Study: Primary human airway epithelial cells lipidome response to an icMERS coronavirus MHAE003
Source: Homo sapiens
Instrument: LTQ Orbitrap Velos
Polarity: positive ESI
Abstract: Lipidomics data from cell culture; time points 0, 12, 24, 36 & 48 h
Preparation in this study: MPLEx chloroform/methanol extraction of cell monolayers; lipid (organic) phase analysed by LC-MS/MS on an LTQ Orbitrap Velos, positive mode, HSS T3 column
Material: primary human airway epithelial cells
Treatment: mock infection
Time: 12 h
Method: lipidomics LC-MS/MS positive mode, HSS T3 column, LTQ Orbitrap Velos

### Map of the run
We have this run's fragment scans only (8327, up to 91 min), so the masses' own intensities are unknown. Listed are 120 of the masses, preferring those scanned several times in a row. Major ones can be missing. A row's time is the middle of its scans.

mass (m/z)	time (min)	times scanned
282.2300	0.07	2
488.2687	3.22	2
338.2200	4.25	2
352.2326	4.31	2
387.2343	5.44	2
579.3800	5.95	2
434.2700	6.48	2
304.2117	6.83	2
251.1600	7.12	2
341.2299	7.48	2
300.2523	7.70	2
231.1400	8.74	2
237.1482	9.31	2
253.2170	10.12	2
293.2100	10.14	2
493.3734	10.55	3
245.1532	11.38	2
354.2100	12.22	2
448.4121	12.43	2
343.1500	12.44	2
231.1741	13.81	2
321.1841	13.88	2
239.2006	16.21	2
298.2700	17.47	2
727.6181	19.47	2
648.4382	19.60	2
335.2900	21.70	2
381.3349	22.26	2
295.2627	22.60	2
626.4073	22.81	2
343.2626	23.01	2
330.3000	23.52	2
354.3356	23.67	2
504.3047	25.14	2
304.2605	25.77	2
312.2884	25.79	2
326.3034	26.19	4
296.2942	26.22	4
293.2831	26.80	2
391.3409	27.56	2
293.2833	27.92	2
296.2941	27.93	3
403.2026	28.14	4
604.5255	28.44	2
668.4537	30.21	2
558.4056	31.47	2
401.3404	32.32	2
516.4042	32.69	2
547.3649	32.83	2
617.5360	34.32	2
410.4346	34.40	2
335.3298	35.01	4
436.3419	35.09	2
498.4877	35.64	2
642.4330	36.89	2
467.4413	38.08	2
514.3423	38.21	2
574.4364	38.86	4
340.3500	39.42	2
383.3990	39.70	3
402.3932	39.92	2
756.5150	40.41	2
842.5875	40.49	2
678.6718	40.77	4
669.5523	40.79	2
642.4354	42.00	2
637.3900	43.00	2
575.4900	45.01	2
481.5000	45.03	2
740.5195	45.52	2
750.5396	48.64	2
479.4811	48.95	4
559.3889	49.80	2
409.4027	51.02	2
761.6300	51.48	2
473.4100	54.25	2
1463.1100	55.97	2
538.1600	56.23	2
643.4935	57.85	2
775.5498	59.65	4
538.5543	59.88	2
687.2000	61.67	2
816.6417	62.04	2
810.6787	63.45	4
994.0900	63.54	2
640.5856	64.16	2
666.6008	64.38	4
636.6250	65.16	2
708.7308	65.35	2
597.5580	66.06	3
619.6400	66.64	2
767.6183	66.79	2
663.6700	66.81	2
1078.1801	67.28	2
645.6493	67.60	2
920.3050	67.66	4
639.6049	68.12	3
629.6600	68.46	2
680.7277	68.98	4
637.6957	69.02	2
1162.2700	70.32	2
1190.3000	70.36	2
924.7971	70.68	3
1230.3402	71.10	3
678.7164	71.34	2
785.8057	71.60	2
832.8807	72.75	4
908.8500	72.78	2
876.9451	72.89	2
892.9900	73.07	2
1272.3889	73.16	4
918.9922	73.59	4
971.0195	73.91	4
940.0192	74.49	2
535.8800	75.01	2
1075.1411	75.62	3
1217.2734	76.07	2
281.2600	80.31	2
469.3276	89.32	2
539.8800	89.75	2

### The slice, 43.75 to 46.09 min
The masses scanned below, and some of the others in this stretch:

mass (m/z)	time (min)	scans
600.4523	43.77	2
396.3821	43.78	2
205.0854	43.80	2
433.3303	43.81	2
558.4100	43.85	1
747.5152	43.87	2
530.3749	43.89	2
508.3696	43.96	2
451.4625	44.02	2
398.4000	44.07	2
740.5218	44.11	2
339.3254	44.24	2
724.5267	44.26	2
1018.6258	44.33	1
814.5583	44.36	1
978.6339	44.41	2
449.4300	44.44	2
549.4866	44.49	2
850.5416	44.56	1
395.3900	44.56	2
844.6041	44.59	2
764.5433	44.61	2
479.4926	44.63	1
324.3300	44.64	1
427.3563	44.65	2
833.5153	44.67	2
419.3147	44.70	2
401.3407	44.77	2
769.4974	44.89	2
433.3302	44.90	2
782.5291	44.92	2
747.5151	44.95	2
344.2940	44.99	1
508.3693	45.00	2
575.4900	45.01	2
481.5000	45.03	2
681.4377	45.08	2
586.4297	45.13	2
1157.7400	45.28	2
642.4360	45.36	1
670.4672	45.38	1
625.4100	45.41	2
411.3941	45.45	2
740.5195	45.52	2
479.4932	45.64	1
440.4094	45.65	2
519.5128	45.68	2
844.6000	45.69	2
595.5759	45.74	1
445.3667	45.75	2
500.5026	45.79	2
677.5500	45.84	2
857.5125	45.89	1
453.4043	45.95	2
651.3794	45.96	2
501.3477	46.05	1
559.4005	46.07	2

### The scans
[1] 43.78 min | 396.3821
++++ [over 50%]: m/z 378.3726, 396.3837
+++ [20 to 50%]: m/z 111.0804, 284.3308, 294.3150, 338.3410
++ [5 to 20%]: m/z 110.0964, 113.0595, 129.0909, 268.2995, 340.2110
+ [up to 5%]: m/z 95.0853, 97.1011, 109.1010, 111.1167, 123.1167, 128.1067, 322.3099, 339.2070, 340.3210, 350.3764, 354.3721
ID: Best ion formula, uncertain: C25H50NO2+. This scan alone may not settle the call.

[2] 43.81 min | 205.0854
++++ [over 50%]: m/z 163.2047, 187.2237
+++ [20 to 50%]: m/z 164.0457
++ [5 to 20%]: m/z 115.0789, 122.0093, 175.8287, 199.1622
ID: Best ion formula, uncertain: C12H13O3+. Some main peaks are unassigned, so the spectrum may be mixed.

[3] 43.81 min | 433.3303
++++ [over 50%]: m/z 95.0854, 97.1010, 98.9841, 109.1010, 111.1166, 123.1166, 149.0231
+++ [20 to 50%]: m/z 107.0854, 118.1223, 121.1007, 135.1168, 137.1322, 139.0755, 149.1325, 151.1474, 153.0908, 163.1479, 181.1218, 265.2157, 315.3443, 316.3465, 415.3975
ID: Best ion formula, uncertain: C27H45O4+.

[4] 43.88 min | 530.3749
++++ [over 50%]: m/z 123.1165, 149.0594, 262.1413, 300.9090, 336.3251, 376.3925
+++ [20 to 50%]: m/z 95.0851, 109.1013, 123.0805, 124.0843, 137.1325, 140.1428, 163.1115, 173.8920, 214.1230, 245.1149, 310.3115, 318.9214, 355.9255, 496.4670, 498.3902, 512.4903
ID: Fragments with one fitting formula: 140.1428 C9H18N+, 137.1325 C10H17+, 123.1165 C9H15+, 123.0805 C8H11O+, 95.0851 C7H11+.

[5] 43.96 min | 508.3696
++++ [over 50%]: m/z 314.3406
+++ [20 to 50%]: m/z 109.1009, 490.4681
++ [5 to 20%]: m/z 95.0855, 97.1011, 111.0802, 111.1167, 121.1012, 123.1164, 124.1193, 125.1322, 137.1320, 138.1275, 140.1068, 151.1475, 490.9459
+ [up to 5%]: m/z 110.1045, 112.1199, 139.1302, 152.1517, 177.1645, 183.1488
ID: Fragments with one fitting formula: 151.1475 C11H19+, 138.1275 C9H16N+, 123.1164 C9H15+, 109.1009 C8H13+, 97.1011 C7H13+.

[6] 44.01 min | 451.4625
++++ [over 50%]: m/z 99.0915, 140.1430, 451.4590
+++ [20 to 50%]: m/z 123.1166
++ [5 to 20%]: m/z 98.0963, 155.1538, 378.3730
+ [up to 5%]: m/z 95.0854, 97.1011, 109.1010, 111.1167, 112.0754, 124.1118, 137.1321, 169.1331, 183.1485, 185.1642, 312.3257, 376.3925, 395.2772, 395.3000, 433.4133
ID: Best ion formula, uncertain: C29H59N2O+.
Chance of each structure for C29H58N2O [M+H]+: CCCCCCCCCCCCCCCCCCCC(=O)NC1CC(C)(C)NC(C)(C)C1 (in silico): 0.16; something else: 0.84

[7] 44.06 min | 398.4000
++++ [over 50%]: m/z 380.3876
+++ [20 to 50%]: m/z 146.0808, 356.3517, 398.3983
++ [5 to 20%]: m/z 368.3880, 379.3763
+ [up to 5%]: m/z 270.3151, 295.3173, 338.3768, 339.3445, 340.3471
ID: Best ion formula, uncertain: C25H52NO2+.

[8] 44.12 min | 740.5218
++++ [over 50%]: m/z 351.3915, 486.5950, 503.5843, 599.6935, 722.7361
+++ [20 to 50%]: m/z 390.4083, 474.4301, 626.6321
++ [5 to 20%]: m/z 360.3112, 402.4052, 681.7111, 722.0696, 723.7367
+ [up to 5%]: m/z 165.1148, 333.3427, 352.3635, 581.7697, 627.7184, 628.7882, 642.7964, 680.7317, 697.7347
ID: Best ion formula, uncertain: C41H75NO8P+. Some main peaks are unassigned, so the spectrum may be mixed.

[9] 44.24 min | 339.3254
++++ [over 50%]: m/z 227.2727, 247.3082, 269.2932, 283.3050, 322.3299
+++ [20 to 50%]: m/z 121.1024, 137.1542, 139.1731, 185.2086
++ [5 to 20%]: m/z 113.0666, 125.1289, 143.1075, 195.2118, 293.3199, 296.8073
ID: Best ion formula, uncertain: C22H43O2+. Some main peaks are unassigned, so the spectrum may be mixed.

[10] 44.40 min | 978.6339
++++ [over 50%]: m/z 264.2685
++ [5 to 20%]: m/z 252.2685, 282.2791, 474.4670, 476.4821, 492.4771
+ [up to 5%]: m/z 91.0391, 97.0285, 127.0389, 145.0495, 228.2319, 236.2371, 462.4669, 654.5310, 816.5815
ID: Ion C50H92NO17+, likely [M+H-H2O]+ of C50H93NO18; structure open.
Chance of each structure for C50H93NO18 [M+H-H2O]+: CCCCCCCCCCCCCC=CC(O)C(COC1OC(CO)C(OC2OC(CO)C(OC3OC(CO)C(O)C(O)C3O)C(O)C2O)C(O)C1O)NC(=O)CCCCCCCCCCCCC: 0.24; iGb3Cer d18:1/14:0, CCCCCCCCCCCCCC=CC(O)C(COC1OC(CO)C(OC2OC(CO)C(O)C(OC3OC(CO)C(O)C(O)C3O)C2O)C(O)C1O)NC(=O)CCCCCCCCCCCCC: 0.14; something else: 0.62

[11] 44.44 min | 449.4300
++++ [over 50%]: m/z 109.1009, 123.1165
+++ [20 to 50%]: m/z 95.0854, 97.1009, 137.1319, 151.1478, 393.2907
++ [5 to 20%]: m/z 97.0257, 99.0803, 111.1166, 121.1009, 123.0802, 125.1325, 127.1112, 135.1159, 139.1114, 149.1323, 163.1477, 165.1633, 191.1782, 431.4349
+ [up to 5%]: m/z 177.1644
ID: Fragments with one fitting formula: 137.1319 C10H17+, 123.1165 C9H15+, 109.1009 C8H13+, 97.1009 C7H13+, 95.0854 C7H11+.

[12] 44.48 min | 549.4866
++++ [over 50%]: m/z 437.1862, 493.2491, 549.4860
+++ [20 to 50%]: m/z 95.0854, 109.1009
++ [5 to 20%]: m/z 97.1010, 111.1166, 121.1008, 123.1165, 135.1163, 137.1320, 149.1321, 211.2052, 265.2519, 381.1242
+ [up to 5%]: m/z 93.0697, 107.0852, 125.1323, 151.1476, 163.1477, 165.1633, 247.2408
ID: Best ion formula, uncertain: C35H65O4+.

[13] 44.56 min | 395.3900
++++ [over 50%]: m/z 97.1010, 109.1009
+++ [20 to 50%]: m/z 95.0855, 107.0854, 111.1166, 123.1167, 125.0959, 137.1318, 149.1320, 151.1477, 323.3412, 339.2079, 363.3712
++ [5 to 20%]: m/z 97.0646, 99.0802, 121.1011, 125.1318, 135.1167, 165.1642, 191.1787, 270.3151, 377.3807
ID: Ion C26H51O2+, likely [M+H]+ of C26H50O2; structure open.

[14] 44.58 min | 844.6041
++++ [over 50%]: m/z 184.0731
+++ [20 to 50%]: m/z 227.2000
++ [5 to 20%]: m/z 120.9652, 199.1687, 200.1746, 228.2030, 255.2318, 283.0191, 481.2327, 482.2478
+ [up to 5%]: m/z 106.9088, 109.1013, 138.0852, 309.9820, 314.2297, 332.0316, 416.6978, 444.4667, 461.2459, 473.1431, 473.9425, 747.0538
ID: Probably PC 38:3;O2, C46H86NO10P, as [M+H]+.

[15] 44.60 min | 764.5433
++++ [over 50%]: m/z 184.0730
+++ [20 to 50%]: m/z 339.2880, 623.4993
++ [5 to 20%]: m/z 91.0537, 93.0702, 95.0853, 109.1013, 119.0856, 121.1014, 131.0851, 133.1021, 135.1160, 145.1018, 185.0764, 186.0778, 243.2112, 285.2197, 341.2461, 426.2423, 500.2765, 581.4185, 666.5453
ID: A weak lead: PS 34:0, C40H78NO10P, [M+H]+. This scan alone may not settle the call.

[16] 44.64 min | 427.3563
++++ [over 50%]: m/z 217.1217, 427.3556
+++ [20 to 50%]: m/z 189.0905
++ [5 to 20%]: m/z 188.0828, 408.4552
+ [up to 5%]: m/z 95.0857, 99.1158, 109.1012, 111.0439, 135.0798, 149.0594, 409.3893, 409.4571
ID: Candidate ion formulas, none certain: C29H47O2+ 0.74.

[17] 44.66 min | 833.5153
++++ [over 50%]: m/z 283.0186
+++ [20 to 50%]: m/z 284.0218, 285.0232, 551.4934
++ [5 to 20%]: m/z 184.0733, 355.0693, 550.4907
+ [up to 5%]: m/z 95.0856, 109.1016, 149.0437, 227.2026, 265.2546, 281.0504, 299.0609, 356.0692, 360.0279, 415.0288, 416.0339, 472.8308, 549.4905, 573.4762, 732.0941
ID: Best ion formula, uncertain: C41H79NaO13P+. Class: Glycerophospholipids.

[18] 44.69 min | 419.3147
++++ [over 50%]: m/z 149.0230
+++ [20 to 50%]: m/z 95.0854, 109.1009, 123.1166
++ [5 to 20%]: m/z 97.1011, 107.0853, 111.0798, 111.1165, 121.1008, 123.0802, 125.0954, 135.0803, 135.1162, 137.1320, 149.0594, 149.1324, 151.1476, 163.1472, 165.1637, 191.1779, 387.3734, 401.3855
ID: Best ion formula, uncertain: C26H43O4+. This scan alone may not settle the call.

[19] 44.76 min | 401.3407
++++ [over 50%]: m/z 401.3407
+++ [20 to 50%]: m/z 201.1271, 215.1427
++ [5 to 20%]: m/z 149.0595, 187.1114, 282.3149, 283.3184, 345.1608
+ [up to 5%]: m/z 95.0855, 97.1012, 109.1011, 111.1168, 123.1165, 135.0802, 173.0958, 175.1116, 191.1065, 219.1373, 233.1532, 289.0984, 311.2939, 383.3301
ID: Fragments with one fitting formula: 123.1165 C9H15+, 111.1168 C8H15+, 109.1011 C8H13+, 97.1012 C7H13+, 95.0855 C7H11+.

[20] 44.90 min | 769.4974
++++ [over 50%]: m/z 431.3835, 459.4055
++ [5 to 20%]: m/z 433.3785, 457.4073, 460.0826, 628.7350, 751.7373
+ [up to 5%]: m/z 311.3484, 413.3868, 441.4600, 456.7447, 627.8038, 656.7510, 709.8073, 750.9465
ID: Best ion formula, uncertain: C40H75NaO10P+. Another ion of the same compound would help confirm this.

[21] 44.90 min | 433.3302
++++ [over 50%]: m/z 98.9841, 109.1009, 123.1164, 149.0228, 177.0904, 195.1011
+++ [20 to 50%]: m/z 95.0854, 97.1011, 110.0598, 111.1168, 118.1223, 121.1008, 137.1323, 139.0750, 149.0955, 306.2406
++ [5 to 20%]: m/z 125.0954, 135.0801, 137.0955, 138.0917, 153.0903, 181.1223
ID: Best ion formula, uncertain: C27H45O4+. This scan alone may not settle the call.

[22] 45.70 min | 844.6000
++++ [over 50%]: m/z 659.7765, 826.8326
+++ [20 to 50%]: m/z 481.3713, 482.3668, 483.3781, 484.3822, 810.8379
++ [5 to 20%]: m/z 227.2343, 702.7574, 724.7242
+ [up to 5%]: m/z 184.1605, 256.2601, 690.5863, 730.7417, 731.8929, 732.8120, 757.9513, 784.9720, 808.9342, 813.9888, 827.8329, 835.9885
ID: Best ion formula, uncertain: C46H87NO10P+. This scan alone may not settle the call. Some main peaks are unassigned, so the spectrum may be mixed.

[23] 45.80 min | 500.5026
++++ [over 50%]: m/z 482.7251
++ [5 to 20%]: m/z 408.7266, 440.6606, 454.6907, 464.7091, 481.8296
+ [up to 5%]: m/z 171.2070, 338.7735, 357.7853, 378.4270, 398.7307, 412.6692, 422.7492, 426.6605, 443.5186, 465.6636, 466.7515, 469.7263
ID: Likely inorganic or metal-containing ion.

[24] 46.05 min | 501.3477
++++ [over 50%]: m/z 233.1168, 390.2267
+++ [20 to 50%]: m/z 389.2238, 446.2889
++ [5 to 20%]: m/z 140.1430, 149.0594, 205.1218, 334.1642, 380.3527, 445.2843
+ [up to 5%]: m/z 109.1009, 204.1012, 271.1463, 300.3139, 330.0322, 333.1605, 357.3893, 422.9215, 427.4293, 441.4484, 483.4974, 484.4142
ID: The ion is C31H50O3P+. This scan alone may not settle the call.

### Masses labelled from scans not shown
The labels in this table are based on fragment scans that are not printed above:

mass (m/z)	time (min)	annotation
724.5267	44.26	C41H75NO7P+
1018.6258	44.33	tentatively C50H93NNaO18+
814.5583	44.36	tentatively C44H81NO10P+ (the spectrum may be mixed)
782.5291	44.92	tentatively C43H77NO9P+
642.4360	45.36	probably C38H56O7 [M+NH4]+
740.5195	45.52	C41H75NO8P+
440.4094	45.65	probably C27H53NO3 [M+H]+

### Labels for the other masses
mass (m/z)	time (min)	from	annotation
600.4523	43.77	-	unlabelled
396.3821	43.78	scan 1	tentatively C25H50NO2+
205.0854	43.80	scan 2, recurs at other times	tentatively C12H13O3+ (the spectrum may be mixed) (perhaps background, or a peak's tail)
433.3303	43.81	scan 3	tentatively C27H45O4+
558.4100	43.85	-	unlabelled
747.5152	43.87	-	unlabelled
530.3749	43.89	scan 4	unlabelled
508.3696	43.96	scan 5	unlabelled
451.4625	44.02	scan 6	tentatively C29H59N2O+
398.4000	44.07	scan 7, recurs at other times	tentatively C25H52NO2+ (perhaps background, or a peak's tail)
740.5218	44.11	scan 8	tentatively C41H75NO8P+ (the spectrum may be mixed)
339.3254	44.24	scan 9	tentatively C22H43O2+ (the spectrum may be mixed)
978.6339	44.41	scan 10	probably C50H93NO18 [M+H-H2O]+
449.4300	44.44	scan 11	unlabelled
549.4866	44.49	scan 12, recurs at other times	tentatively C35H65O4+ (perhaps background, or a peak's tail)
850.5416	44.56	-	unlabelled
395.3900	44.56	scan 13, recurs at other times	probably C26H50O2 [M+H]+ (perhaps background, or a peak's tail)
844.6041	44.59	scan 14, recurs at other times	likely PC 38:3;O2, C46H86NO10P [M+H]+ (perhaps background, or a peak's tail)
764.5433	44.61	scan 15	tentatively PS 34:0, C40H78NO10P [M+H]+
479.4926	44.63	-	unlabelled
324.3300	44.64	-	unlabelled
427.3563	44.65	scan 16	unlabelled
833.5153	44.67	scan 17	tentatively C41H79NaO13P+
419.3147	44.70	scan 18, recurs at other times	tentatively C26H43O4+ (perhaps background, or a peak's tail)
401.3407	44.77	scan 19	unlabelled
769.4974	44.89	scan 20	tentatively C40H75NaO10P+
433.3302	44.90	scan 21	tentatively C27H45O4+
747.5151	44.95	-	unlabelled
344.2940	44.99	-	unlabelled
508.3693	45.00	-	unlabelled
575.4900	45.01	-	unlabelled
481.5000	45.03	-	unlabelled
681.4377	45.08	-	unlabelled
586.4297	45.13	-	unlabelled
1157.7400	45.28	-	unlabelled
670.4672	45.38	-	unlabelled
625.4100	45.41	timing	probably [M+H]+ of the molecule that gives 642.4360 (C38H56O7)
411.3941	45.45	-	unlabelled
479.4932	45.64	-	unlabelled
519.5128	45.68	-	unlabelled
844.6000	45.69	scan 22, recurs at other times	tentatively C46H87NO10P+ (the spectrum may be mixed) (perhaps background, or a peak's tail)
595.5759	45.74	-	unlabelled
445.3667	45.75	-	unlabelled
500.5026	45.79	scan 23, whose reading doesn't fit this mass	unlabelled
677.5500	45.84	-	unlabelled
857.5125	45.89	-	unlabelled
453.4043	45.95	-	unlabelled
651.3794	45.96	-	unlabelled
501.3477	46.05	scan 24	probably C31H50O3P+
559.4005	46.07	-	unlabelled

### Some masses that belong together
- At 45.36 min, 2 masses probably come from one molecule, C38H56O7: 642.4360 [M+NH4]+ and 625.4100 [M+H]+.